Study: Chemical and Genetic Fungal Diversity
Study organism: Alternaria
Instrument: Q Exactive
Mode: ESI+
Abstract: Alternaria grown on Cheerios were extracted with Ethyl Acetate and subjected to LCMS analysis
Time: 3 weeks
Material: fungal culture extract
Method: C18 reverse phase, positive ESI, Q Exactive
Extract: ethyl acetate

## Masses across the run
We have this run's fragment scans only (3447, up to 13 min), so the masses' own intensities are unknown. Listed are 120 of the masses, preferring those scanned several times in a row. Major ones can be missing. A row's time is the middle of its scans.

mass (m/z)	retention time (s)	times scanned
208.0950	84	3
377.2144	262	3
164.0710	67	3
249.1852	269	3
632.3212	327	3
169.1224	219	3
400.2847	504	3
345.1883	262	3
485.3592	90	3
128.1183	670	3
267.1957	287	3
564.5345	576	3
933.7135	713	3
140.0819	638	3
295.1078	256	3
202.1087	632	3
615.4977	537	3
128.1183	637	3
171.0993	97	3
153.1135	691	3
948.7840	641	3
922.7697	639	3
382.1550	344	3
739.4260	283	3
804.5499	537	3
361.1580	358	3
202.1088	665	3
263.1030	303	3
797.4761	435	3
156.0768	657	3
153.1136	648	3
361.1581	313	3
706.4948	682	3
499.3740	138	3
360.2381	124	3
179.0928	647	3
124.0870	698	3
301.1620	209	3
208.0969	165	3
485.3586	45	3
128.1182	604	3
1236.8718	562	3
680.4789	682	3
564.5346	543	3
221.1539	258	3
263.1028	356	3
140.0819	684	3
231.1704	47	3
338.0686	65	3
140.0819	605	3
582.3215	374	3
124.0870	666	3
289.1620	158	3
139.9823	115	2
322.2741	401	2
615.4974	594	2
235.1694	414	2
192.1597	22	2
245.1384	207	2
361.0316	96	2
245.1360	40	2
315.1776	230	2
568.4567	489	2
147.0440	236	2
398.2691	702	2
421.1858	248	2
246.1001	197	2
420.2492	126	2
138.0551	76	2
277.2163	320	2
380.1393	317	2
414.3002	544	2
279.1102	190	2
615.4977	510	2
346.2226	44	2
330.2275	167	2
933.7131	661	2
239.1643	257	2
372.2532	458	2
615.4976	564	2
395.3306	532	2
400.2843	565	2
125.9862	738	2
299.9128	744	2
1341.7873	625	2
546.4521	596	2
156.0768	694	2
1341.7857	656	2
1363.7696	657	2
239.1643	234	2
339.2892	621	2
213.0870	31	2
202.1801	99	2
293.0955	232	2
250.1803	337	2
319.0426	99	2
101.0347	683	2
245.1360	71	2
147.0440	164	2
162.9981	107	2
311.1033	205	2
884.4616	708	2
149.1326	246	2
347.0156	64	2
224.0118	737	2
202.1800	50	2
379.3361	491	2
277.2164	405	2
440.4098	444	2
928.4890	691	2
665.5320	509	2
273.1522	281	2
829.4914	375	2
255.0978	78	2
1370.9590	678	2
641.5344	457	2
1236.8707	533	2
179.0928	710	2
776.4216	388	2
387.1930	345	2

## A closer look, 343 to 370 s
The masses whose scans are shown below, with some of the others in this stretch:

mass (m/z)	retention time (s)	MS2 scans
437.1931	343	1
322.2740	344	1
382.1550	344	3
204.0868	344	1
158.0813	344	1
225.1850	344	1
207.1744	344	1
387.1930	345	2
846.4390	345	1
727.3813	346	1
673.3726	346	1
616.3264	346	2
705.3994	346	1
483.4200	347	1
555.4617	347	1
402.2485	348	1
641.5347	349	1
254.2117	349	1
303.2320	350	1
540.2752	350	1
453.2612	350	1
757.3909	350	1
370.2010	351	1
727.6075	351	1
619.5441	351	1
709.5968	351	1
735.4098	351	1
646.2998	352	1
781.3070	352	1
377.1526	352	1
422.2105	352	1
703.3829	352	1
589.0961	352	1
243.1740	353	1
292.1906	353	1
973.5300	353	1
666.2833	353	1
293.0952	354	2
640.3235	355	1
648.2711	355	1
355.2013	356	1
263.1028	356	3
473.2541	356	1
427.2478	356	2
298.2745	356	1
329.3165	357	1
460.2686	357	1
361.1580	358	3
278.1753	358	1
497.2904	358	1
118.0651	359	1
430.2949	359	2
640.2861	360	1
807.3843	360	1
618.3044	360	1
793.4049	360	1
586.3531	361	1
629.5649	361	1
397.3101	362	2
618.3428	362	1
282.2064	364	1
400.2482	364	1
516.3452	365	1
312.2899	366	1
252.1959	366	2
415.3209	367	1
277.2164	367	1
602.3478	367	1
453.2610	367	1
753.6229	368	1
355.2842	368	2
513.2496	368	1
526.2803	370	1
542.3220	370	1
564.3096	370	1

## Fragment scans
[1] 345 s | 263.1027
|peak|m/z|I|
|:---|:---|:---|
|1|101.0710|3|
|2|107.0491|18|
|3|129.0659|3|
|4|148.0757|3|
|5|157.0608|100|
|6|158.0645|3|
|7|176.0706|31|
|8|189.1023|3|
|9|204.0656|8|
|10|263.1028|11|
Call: C13H15N2O4+; most likely C13H14N2O4 as [M+H]+. No structure assigned. Confidence 0.92.
Candidates for C13H14N2O4 [M+H]+, with the chance of each: CN1C(=O)C(=O)N(C)C(Cc2ccc(O)cc2)C1=O (in silico) 0.21 | other 0.79
Peak formulas, by exact mass: 107.0491 = C7H7O+ loss of C6H8N2O3 | 157.0608 = C6H9N2O3+ loss of C7H6O | 176.0706 = C10H10NO2+ loss of C3H5NO2 | 204.0656 = C11H10NO3+ loss of C2H5NO | 263.1028 = precursor

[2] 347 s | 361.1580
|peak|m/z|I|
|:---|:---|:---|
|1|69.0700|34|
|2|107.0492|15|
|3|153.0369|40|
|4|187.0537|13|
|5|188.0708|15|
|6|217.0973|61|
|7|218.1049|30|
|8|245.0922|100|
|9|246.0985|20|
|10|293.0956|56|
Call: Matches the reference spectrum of Fusaperazine E. Formula C19H24N2O3S, ion [M+H]+, structure CSC1C(=O)N(C)C(=Cc2ccc(OCC=C(C)C)cc2)C(=O)N1C.
Peak formulas, by exact mass: 69.0700 = C5H9+ (piece *CC=C(C)C) | 107.0492 = C7H7O+ | 153.0369 = C8H9OS+ | 188.0708 = C11H10NO2+ loss of C8H15NOS | 217.0973 = C12H13N2O2+ loss of C7H12OS | 218.1049 = C12H14N2O2+• | 245.0922 = C13H13N2O3+ loss of C6H12S | 293.0956 = C14H17N2O3S+ (piece *Oc1ccc(C=C2C(=O)N(C)C(SC)C(=O)N2C)cc1)

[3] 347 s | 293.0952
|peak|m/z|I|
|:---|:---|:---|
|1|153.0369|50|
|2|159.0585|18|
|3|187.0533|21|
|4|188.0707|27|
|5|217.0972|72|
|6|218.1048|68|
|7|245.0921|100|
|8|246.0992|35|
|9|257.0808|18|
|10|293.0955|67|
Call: C14H17N2O3S+; most likely C14H16N2O3S as [M+H]+. No structure assigned. Confidence 1.00.
Candidates for C14H16N2O3S [M+H]+, with the chance of each: CSC1C(=O)N(C)C(=Cc2ccc(O)cc2)C(=O)N1C (in silico) 0.15 | other 0.85
Peak formulas, by exact mass: 153.0369 = C8H9OS+ loss of C6H8N2O2 | 159.0585 = C6H11N2OS+ loss of C8H6O2 | 187.0533 = C7H11N2O2S+ loss of C7H6O | 188.0707 = C11H10NO2+ loss of C3H7NOS | 217.0972 = C12H13N2O2+ loss of C2H4OS | 218.1048 = C12H14N2O2+• | 245.0921 = C13H13N2O3+ loss of CH4S | 246.0992 = C13H14N2O3+• | 293.0955 = precursor

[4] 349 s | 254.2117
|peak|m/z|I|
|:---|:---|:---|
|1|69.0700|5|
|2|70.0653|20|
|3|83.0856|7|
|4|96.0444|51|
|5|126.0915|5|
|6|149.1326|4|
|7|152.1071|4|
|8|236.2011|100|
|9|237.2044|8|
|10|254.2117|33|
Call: Ion formula C15H28NO2+; adduct and structure open. Confidence 1.00.
Peak formulas, by exact mass: 69.0700 = C5H9+ loss of C10H19NO2 | 70.0653 = C4H8N+ loss of C11H20O2 | 83.0856 = C6H11+ loss of C9H17NO2 | 96.0444 = C5H6NO+ loss of C10H22O | 126.0915 = C7H12NO+ loss of C8H16O | 149.1326 = C11H17+ loss of C4H11NO2 | 236.2011 = C15H26NO+ loss of H2O | 254.2117 = precursor

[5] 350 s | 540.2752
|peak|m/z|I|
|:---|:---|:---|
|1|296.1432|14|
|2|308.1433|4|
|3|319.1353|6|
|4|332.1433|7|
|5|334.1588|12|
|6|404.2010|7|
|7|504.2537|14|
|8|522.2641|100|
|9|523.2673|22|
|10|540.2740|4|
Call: Level 4: C34H38NO5+.
Peak formulas, by exact mass: 296.1432 = C22H18N+ | 308.1433 = C23H18N+ | 332.1433 = C25H18N+ | 334.1588 = C25H20N+ | 404.2010 = C29H26NO+ loss of C5H12O4 | 504.2537 = C34H34NO3+ loss of 2 H2O | 522.2641 = C34H36NO4+ loss of H2O | 540.2740 = precursor

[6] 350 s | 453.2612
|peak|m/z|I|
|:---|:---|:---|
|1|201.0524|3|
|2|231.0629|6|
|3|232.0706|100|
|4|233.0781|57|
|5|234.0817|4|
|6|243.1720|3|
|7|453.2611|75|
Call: C26H38NaO5+; most likely C26H38O5 as [M+Na]+. No structure assigned. Confidence 0.96.
Candidates for C26H38O5 [M+Na]+, with the chance of each: COC(=O)C1=C(C)C(C)(CC=C(C)CCC=C(C)CCC2OC2(C)C)C(=O)C(C)=C1O 0.21 | C=C1CCC(O)C(C)(C)C1CCC(C)=CCC1(C)C(=O)C(C)=C(O)C(C(=O)OC)=C1C 0.05 | COc1cc(C=CCO)cc(OC)c1OCC=C(C)CCC=C(C)CCC1OC1(C)C (in silico) 0.03 | other 0.71
Peak formulas, by exact mass: 231.0629 = C11H12NaO4+ | 232.0706 = C11H13NaO4+• | 233.0781 = C11H14NaO4+ | 453.2611 = precursor

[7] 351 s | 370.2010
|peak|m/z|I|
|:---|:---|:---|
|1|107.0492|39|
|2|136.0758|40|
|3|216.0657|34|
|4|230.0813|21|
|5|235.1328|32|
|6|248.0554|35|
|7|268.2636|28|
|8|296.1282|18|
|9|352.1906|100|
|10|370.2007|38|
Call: Ion formula C22H28NO4+; adduct and structure open. Confidence 0.99.
Peak formulas, by exact mass: 107.0492 = C7H7O+ | 136.0758 = C8H10NO+ | 216.0657 = C12H10NO3+ loss of C10H18O | 230.0813 = C13H12NO3+ loss of C9H16O | 235.1328 = C14H19O3+ loss of C8H9NO | 296.1282 = C18H18NO3+ loss of C4H10O | 352.1906 = C22H26NO3+ loss of H2O | 370.2007 = precursor

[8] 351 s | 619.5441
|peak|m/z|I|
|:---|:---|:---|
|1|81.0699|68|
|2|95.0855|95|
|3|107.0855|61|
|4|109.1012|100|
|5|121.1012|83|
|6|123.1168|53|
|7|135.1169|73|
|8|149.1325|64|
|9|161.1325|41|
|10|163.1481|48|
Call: Formula only (level 4): ion C43H71O2+; adduct uncertain.
Peak formulas, by exact mass: 81.0699 = C6H9+ | 95.0855 = C7H11+ | 107.0855 = C8H11+ | 109.1012 = C8H13+ | 121.1012 = C9H13+ | 123.1168 = C9H15+ | 135.1169 = C10H15+ | 149.1325 = C11H17+ | 161.1325 = C12H17+ | 163.1481 = C12H19+

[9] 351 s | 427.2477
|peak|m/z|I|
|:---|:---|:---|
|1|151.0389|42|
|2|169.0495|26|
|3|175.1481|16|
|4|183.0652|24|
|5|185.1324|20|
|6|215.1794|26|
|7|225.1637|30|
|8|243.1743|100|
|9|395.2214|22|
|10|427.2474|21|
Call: Ion formula C26H35O5+; adduct and structure open. Confidence 0.99.
Peak formulas, by exact mass: 151.0389 = C8H7O3+ | 169.0495 = C8H9O4+ | 175.1481 = C13H19+ | 183.0652 = C9H11O4+ | 185.1324 = C14H17+ | 215.1794 = C16H23+ | 225.1637 = C17H21+ | 243.1743 = C17H23O+ loss of C9H12O4 | 395.2214 = C25H31O4+ loss of CH4O | 427.2474 = precursor

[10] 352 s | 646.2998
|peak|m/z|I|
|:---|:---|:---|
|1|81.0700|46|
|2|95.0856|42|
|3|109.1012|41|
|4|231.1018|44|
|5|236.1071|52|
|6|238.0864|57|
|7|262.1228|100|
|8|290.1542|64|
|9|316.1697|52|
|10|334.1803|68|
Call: Best ion formula, uncertain: C33H45KN5O6+. This ion alone may not settle the call. Confidence 0.64.
Peak formulas, by exact mass: 81.0700 = C6H9+ | 95.0856 = C7H11+ | 109.1012 = C8H13+ | 231.1018 = C14H15O3+ | 236.1071 = C16H14NO+ | 238.0864 = C15H12NO2+ | 262.1228 = C18H16NO+ | 290.1542 = C20H20NO+ | 316.1697 = C22H22NO+ | 334.1803 = C22H24NO2+

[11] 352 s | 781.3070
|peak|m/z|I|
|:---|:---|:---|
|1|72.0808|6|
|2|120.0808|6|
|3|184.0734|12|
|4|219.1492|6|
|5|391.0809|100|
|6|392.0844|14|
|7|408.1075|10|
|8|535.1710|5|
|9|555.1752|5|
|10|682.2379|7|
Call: Fragments with one fitting formula: 120.0808 C8H10N+, 72.0808 C4H10N+.

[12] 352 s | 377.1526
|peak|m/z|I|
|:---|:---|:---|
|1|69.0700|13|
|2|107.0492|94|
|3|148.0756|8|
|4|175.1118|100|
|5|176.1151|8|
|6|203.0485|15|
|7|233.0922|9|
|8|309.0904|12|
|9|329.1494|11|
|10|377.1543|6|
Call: Formula candidates: C19H25N2O4S+, score 0.31. Mass differences fit CH4S to 329.1494, C5H8 to 309.0904. Fragments with one fitting formula: 107.0492 C7H7O+, 69.0700 C5H9+.

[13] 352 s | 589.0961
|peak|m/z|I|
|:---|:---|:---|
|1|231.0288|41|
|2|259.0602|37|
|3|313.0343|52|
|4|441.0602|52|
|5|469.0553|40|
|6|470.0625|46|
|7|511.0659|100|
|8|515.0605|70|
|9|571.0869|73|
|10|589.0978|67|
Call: Ion formula C30H21O13+; adduct and structure open. Confidence 0.99.
Peak formulas, by exact mass: 231.0288 = C12H7O5+ | 259.0602 = C14H11O5+ | 313.0343 = C16H9O7+ | 441.0602 = C25H13O8+ loss of C5H8O5 | 470.0625 = C26H14O9+• | 511.0659 = C28H15O10+ loss of C2H6O3 | 515.0605 = C27H15O11+ loss of C3H6O2 | 571.0869 = C30H19O12+ loss of H2O | 589.0978 = precursor

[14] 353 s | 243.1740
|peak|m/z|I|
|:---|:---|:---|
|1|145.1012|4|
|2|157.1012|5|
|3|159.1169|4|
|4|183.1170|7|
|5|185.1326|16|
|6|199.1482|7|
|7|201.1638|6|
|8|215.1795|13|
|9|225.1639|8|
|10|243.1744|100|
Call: Ion formula C17H23O+; adduct and structure open. Confidence 0.99.
Peak formulas, by exact mass: 145.1012 = C11H13+ loss of C6H10O | 157.1012 = C12H13+ loss of C5H10O | 159.1169 = C12H15+ loss of C5H8O | 183.1170 = C14H15+ loss of C3H8O | 185.1326 = C14H17+ loss of C3H6O | 199.1482 = C15H19+ loss of C2H4O | 201.1638 = C15H21+ loss of C2H2O | 215.1795 = C16H23+ loss of CO | 225.1639 = C17H21+ loss of H2O | 243.1744 = precursor

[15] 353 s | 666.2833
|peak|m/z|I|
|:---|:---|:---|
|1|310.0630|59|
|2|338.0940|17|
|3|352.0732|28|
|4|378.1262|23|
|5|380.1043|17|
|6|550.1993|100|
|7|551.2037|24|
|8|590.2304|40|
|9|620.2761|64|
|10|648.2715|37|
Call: C35H41FN3O9+ fits the precursor's mass; [M+H]+ of C35H40FN3O9. Structure not assigned.
Peak formulas, by exact mass: 310.0630 = C16H9FN3O3+ | 338.0940 = C18H13FN3O3+ | 352.0732 = C18H11FN3O4+ | 380.1043 = C20H15FN3O4+ | 550.1993 = C29H29FN3O7+ loss of C6H12O2 | 590.2304 = C32H33FN3O7+ loss of C3H8O2 | 620.2761 = C34H39FN3O7+ loss of CH2O2 | 648.2715 = C35H39FN3O8+ loss of H2O

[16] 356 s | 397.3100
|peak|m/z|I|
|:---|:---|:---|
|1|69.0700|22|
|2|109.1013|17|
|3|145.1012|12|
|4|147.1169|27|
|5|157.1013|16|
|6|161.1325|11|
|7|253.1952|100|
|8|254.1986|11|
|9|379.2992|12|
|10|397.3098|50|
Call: Ion formula C27H41O2+; adduct and structure open. Confidence 1.00.
Peak formulas, by exact mass: 69.0700 = C5H9+ | 109.1013 = C8H13+ | 145.1012 = C11H13+ | 147.1169 = C11H15+ | 157.1013 = C12H13+ | 161.1325 = C12H17+ | 253.1952 = C19H25+ loss of C8H16O2 | 379.2992 = C27H39O+ loss of H2O | 397.3098 = precursor

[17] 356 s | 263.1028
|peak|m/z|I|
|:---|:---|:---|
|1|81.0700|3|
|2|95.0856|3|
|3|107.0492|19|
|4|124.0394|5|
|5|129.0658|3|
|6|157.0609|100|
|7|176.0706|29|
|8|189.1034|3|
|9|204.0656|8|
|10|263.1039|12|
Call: C13H15N2O4+; most likely C13H14N2O4 as [M+H]+. No structure assigned. Confidence 0.90.
Candidates for C13H14N2O4 [M+H]+, with the chance of each: CN1C(=O)C(=O)N(C)C(Cc2ccc(O)cc2)C1=O (in silico) 0.21 | other 0.79
Peak formulas, by exact mass: 107.0492 = C7H7O+ loss of C6H8N2O3 | 124.0394 = C6H6NO2+ loss of C7H9NO2 | 157.0609 = C6H9N2O3+ loss of C7H6O | 176.0706 = C10H10NO2+ loss of C3H5NO2 | 204.0656 = C11H10NO3+ loss of C2H5NO | 263.1039 = precursor

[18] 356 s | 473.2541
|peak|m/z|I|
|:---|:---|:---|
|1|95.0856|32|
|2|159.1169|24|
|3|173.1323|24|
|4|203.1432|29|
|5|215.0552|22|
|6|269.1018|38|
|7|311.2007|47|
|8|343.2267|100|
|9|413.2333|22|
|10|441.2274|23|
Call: Ion formula C27H37O7+; adduct and structure open. Confidence 0.99.
Peak formulas, by exact mass: 95.0856 = C7H11+ | 159.1169 = C12H15+ | 173.1323 = C13H17+ | 203.1432 = C14H19O+ | 215.0552 = C9H11O6+ | 269.1018 = C13H17O6+ | 311.2007 = C21H27O2+ loss of C6H10O5 | 343.2267 = C22H31O3+ loss of C5H6O4 | 413.2333 = C25H33O5+ loss of C2H4O2 | 441.2274 = C26H33O6+ loss of CH4O

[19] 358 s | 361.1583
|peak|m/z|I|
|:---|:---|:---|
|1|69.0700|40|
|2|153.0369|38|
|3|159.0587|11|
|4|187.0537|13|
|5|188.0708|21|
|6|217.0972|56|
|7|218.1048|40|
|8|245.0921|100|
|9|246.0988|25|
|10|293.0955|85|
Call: [M+H]+ of Fusaperazine E (C19H24N2O3S); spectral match. C1(SC)C(=O)N(C)C(=Cc2ccc(OCC=C(C)C)cc2)C(=O)N1C.
Peak formulas, by exact mass: 69.0700 = C5H9+ (piece *CC=C(C)C) | 153.0369 = C8H9OS+ | 159.0587 = C6H11N2OS+ | 188.0708 = C11H10NO2+ loss of C8H15NOS | 217.0972 = C12H13N2O2+ loss of C7H12OS | 218.1048 = C12H14N2O2+• | 245.0921 = C13H13N2O3+ loss of C6H12S | 293.0955 = C14H17N2O3S+ (piece *Oc1ccc(C=C2C(=O)N(C)C(SC)C(=O)N2C)cc1)

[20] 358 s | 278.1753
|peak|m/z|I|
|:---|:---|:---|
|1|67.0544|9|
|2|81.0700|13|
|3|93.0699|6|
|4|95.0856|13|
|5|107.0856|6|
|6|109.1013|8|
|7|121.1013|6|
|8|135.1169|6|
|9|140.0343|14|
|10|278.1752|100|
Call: C16H24NO3+; most likely C16H23NO3 as [M+H]+. No structure assigned. Confidence 0.99.
Candidates for C16H23NO3 [M+H]+, with the chance of each: Cordypyridone B, C=CC1(C)CC(C)CC(C)C1c1c(O)ccn(O)c1=O 0.18 | CC1CC(C)C2c3c(ccn(O)c3=O)OC(C)C2(C)C1 0.08 | Asperpyridone A, COn1ccc2c(c1=O)C1C(C)CC(C)CC1C(C)O2 0.04 | Hypocrellutin A, CC1CC(C)C2c3c(ccn(O)c3=O)OC(C)(C1)C2C 0.04 | Methyl pyridoxatin, C=CC1CC(C)CC(C)C1c1c(O)ccn(OC)c1=O 0.03 | other 0.63
Peak formulas, by exact mass: 67.0544 = C5H7+ | 81.0700 = C6H9+ loss of C10H15NO3 | 93.0699 = C7H9+ loss of C9H15NO3 | 95.0856 = C7H11+ loss of C9H13NO3 | 107.0856 = C8H11+ loss of C8H13NO3 | 109.1013 = C8H13+ loss of C8H11NO3 | 121.1013 = C9H13+ loss of C7H11NO3 | 135.1169 = C10H15+ loss of C6H9NO3 | 140.0343 = C6H6NO3+ loss of C10H18 | 278.1752 = precursor

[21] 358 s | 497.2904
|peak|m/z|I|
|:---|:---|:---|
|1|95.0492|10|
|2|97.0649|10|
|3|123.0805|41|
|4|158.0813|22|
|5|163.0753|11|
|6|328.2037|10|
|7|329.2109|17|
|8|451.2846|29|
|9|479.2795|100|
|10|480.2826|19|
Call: Ion formula C30H41O6+; adduct and structure open. Confidence 1.00.
Peak formulas, by exact mass: 95.0492 = C6H7O+ | 97.0649 = C6H9O+ | 123.0805 = C8H11O+ | 163.0753 = C10H11O2+ | 329.2109 = C21H29O3+ loss of C9H12O3 | 451.2846 = C29H39O4+ loss of CH2O2 | 479.2795 = C30H39O5+ loss of H2O

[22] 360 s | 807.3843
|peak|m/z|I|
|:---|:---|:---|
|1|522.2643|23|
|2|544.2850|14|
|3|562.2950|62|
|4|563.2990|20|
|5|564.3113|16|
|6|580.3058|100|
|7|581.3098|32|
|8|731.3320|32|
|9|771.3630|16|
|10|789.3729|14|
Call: Mass differences fit H2O to 789.3729, 2 H2O to 771.3630.

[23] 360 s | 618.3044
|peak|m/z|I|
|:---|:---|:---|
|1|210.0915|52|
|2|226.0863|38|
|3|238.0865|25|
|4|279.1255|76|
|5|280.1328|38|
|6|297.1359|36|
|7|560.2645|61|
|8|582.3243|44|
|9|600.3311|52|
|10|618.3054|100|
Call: Unassigned.

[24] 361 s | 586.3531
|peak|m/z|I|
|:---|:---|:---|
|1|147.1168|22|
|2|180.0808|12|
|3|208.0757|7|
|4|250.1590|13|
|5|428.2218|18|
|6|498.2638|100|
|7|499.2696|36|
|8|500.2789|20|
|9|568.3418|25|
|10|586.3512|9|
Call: Mass differences fit H2O to 568.3418. Fragments with one fitting formula: 147.1168 C11H15+.

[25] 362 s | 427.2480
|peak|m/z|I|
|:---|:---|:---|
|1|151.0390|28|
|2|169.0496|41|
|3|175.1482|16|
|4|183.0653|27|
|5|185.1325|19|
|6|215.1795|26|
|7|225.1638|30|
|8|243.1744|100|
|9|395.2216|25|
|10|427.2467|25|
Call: Ion formula C26H35O5+; adduct and structure open. Confidence 0.99.
Peak formulas, by exact mass: 151.0390 = C8H7O3+ | 169.0496 = C8H9O4+ | 175.1482 = C13H19+ | 183.0653 = C9H11O4+ | 185.1325 = C14H17+ | 215.1795 = C16H23+ | 225.1638 = C17H21+ | 243.1744 = C17H23O+ loss of C9H12O4 | 395.2216 = C25H31O4+ loss of CH4O | 427.2467 = precursor

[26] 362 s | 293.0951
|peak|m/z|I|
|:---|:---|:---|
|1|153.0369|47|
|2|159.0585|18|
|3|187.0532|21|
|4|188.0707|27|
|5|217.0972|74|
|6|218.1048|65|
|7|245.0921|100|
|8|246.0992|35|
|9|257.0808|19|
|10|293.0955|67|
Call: C14H17N2O3S+; most likely C14H16N2O3S as [M+H]+. No structure assigned. Confidence 1.00.
Candidates for C14H16N2O3S [M+H]+, with the chance of each: CSC1C(=O)N(C)C(=Cc2ccc(O)cc2)C(=O)N1C (in silico) 0.15 | other 0.85
Peak formulas, by exact mass: 153.0369 = C8H9OS+ loss of C6H8N2O2 | 159.0585 = C6H11N2OS+ loss of C8H6O2 | 187.0532 = C7H11N2O2S+ loss of C7H6O | 188.0707 = C11H10NO2+ loss of C3H7NOS | 217.0972 = C12H13N2O2+ loss of C2H4OS | 218.1048 = C12H14N2O2+• | 245.0921 = C13H13N2O3+ loss of CH4S | 246.0992 = C13H14N2O3+• | 293.0955 = precursor

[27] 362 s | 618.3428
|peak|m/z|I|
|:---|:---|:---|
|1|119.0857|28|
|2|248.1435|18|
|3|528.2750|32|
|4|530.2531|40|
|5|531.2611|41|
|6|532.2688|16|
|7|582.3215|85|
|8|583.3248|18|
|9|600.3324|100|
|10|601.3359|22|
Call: Ion formula C37H48NO7+; adduct and structure open. Confidence 0.99.
Peak formulas, by exact mass: 119.0857 = C9H11+ | 248.1435 = C18H18N+ | 528.2750 = C33H38NO5+ loss of C4H10O2 | 530.2531 = C32H36NO6+ loss of C5H12O | 531.2611 = C32H37NO6+• | 532.2688 = C32H38NO6+ loss of C5H10O | 582.3215 = C37H44NO5+ loss of 2 H2O | 600.3324 = C37H46NO6+ loss of H2O

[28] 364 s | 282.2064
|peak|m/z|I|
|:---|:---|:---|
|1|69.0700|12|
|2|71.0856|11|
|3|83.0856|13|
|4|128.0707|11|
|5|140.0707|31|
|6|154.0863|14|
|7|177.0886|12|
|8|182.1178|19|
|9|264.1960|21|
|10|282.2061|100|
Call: Ion formula C16H28NO3+; adduct and structure open. Confidence 0.99.
Peak formulas, by exact mass: 69.0700 = C5H9+ | 71.0856 = C5H11+ | 83.0856 = C6H11+ loss of C10H17NO3 | 128.0707 = C6H10NO2+ loss of C10H18O | 140.0707 = C7H10NO2+ loss of C9H18O | 154.0863 = C8H12NO2+ loss of C8H16O | 182.1178 = C10H16NO2+ loss of C6H12O | 264.1960 = C16H26NO2+ loss of H2O | 282.2061 = precursor

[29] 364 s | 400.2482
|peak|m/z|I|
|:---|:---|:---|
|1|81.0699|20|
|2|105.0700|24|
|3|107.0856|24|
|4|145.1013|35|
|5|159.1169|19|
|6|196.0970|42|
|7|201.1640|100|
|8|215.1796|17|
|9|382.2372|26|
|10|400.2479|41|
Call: Formula C24H33NO4, ion [M+H]+. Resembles Altersetin (CC=CC=CC1C=CC2CC(C)CCC2C1(C)C(O)=C1C(=O)C(C(C)O)N=C1O) but not peak for peak; possibly an isomer. The isomer CC=CC=CC1C=CC2CC(C)CCC2C1(C)C(=O)c1c(O)[nH]c(C(C)O)c1O fits about as well.
Peak formulas, by exact mass: 81.0699 = C6H9+ | 105.0700 = C8H9+ | 107.0856 = C8H11+ | 145.1013 = C11H13+ | 159.1169 = C12H15+ | 196.0970 = C10H14NO3+ | 201.1640 = C15H21+ loss of C9H13NO4 | 382.2372 = C24H32NO3+ loss of H2O | 400.2479 = precursor

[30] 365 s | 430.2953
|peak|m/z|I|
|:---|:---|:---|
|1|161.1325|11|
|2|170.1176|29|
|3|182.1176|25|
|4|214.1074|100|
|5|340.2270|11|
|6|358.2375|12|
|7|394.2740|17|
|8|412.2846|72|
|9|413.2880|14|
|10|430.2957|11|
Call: C26H39NO4, [M+H]+, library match (level 2). SMILES CCC(C)c1c(O)c(C(=O)C2C3C(C)CC(C)CC3C=CC2C2(C)OC2C)c(O)n1C Regioisomers cannot be ruled out by MS2.
Peak formulas, by exact mass: 161.1325 = C12H17+ | 170.1176 = C9H16NO2+ (piece *c1c(O)c(C(C)CC)n(C)c1O) | 182.1176 = C10H16NO2+ | 214.1074 = C10H16NO4+ | 340.2270 = C22H30NO2+ loss of C4H10O2 | 358.2375 = C22H32NO3+ (piece *C1C=CC2CC(C)CC(C)C2C1C(=O)c1c(O)c(C(C)CC)n(C)c1O) | 394.2740 = C26H36NO2+ loss of 2 H2O | 412.2846 = C26H38NO3+ loss of H2O | 430.2957 = precursor

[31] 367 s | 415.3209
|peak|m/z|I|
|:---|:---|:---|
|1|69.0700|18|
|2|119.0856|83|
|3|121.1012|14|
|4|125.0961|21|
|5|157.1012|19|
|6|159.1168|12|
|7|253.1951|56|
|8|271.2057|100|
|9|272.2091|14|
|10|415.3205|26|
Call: Formula C27H42O3, ion [M+H]+. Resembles diosgenin (CC1CCC2(OC1)OC1CC3C4CC=C5CC(O)CCC5(C)C4CCC3(C)C1C2C) but not peak for peak; possibly an isomer.
Peak formulas, by exact mass: 119.0856 = C9H11+ | 121.1012 = C9H13+ | 125.0961 = C8H13O+ | 157.1012 = C12H13+ | 159.1168 = C12H15+ | 253.1951 = C19H25+ loss of C8H18O3 | 271.2057 = C19H27O+ loss of C8H16O2 | 415.3205 = precursor

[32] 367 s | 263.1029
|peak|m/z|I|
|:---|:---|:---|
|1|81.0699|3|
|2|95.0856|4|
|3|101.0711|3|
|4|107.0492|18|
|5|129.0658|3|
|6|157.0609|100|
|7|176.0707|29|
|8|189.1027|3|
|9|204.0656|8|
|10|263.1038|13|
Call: C13H15N2O4+; most likely C13H14N2O4 as [M+H]+. No structure assigned. Confidence 0.91.
Candidates for C13H14N2O4 [M+H]+, with the chance of each: CN1C(=O)C(=O)N(C)C(Cc2ccc(O)cc2)C1=O (in silico) 0.21 | other 0.79
Peak formulas, by exact mass: 95.0856 = C7H11+ loss of C6H4N2O4 | 107.0492 = C7H7O+ loss of C6H8N2O3 | 157.0609 = C6H9N2O3+ loss of C7H6O | 176.0707 = C10H10NO2+ loss of C3H5NO2 | 204.0656 = C11H10NO3+ loss of C2H5NO | 263.1038 = precursor

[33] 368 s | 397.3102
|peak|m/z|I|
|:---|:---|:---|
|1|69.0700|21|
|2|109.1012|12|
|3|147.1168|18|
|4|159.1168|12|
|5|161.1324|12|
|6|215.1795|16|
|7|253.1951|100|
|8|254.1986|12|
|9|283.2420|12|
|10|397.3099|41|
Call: Comes out with scan 31, and the two masses fit one molecule, C27H42O3, as [M+H]+ there and [M+H-H2O]+ here. That would make the ion C27H41O2+.
Peak formulas, by exact mass: 69.0700 = C5H9+ | 109.1012 = C8H13+ | 147.1168 = C11H15+ | 159.1168 = C12H15+ | 161.1324 = C12H17+ | 215.1795 = C16H23+ loss of C11H18O2 | 253.1951 = C19H25+ loss of C8H16O2 | 283.2420 = C21H31+ loss of C6H10O2 | 397.3099 = precursor

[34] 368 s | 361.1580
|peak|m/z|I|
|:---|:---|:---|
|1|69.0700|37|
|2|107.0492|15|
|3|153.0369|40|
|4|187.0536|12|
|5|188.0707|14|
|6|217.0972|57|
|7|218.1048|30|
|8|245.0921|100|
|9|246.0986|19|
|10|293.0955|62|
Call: Level 2: Fusaperazine E | C19H24N2O3S | [M+H]+ | CSC1C(=O)N(C)C(=Cc2ccc(OCC=C(C)C)cc2)C(=O)N1C.
Peak formulas, by exact mass: 69.0700 = C5H9+ (piece *CC=C(C)C) | 107.0492 = C7H7O+ | 153.0369 = C8H9OS+ | 188.0707 = C11H10NO2+ loss of C8H15NOS | 217.0972 = C12H13N2O2+ loss of C7H12OS | 218.1048 = C12H14N2O2+• | 245.0921 = C13H13N2O3+ loss of C6H12S | 293.0955 = C14H17N2O3S+ (piece *Oc1ccc(C=C2C(=O)N(C)C(SC)C(=O)N2C)cc1)

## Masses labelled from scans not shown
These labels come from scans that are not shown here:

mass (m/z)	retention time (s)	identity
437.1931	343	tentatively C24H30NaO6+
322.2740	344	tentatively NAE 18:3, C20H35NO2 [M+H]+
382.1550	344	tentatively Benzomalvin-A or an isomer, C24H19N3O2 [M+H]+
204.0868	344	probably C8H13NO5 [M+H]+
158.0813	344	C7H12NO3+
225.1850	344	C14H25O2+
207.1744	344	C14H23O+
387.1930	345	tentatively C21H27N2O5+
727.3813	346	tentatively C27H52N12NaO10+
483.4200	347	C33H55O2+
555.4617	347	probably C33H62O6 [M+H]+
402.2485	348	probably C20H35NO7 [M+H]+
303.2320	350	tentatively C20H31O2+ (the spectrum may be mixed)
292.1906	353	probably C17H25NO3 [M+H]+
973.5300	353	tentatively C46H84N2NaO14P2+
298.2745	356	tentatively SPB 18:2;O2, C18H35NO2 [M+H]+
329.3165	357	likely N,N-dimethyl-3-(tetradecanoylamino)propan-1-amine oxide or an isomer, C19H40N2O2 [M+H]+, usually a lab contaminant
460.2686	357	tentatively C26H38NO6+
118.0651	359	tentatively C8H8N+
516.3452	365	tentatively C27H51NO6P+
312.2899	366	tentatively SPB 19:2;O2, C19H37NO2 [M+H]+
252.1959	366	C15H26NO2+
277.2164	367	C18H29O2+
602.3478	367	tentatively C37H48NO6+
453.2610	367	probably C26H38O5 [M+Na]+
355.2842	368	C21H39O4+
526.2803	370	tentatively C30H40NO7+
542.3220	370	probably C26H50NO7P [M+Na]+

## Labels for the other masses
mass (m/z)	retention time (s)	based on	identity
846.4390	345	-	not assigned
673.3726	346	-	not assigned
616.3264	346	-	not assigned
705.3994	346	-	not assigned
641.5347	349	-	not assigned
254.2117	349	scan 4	C15H28NO2+
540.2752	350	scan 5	C34H38NO5+
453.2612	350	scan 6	probably C26H38O5 [M+Na]+
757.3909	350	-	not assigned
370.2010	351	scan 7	C22H28NO4+
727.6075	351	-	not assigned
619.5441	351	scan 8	C43H71O2+
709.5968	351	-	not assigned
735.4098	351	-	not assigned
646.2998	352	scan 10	tentatively C33H45KN5O6+
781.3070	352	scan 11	not assigned
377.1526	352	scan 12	not assigned
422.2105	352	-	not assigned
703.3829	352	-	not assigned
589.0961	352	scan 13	C30H21O13+
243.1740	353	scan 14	C17H23O+
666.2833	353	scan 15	probably C35H40FN3O9 [M+H]+
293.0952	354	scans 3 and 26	probably C14H16N2O3S [M+H]+
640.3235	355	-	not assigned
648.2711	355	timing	probably [M+H-H2O]+ of the molecule that gives 666.2833 (C35H40FN3O9)
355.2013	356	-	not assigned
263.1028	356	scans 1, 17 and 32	probably C13H14N2O4 [M+H]+
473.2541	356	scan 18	C27H37O7+
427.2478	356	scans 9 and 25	C26H35O5+
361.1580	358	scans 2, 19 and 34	putatively Fusaperazine E, C19H24N2O3S [M+H]+
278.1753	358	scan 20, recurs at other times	probably C16H23NO3 [M+H]+ (perhaps background, or a peak's tail)
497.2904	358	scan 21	C30H41O6+
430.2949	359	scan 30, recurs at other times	putatively CCC(C)c1c(O)c(C(=O)C2C3C(C)CC(C)CC3C=CC2C2(C)OC2C)c(O)n1C, C26H39NO4 [M+H]+ (perhaps background, or a peak's tail)
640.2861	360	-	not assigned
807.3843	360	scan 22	not assigned
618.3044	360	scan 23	not assigned
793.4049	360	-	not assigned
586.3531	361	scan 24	not assigned
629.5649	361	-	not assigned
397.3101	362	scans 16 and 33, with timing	probably [M+H-H2O]+ of the molecule that gives 415.3209 (tentatively diosgenin or an isomer)
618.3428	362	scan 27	C37H48NO7+
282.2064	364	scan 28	C16H28NO3+
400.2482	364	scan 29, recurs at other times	tentatively Altersetin or an isomer, C24H33NO4 [M+H]+ (perhaps background, or a peak's tail)
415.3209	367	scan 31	tentatively diosgenin or an isomer, C27H42O3 [M+H]+
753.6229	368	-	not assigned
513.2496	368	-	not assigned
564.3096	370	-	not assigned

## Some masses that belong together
- At 353 s, 2 masses probably come from one molecule, C35H40FN3O9: 666.2833 [M+H]+ and 648.2711 [M+H-H2O]+.
- At 367 s, 2 masses probably come from one molecule, tentatively diosgenin or an isomer (C27H42O3): 415.3209 [M+H]+ and 397.3101 [M+H-H2O]+.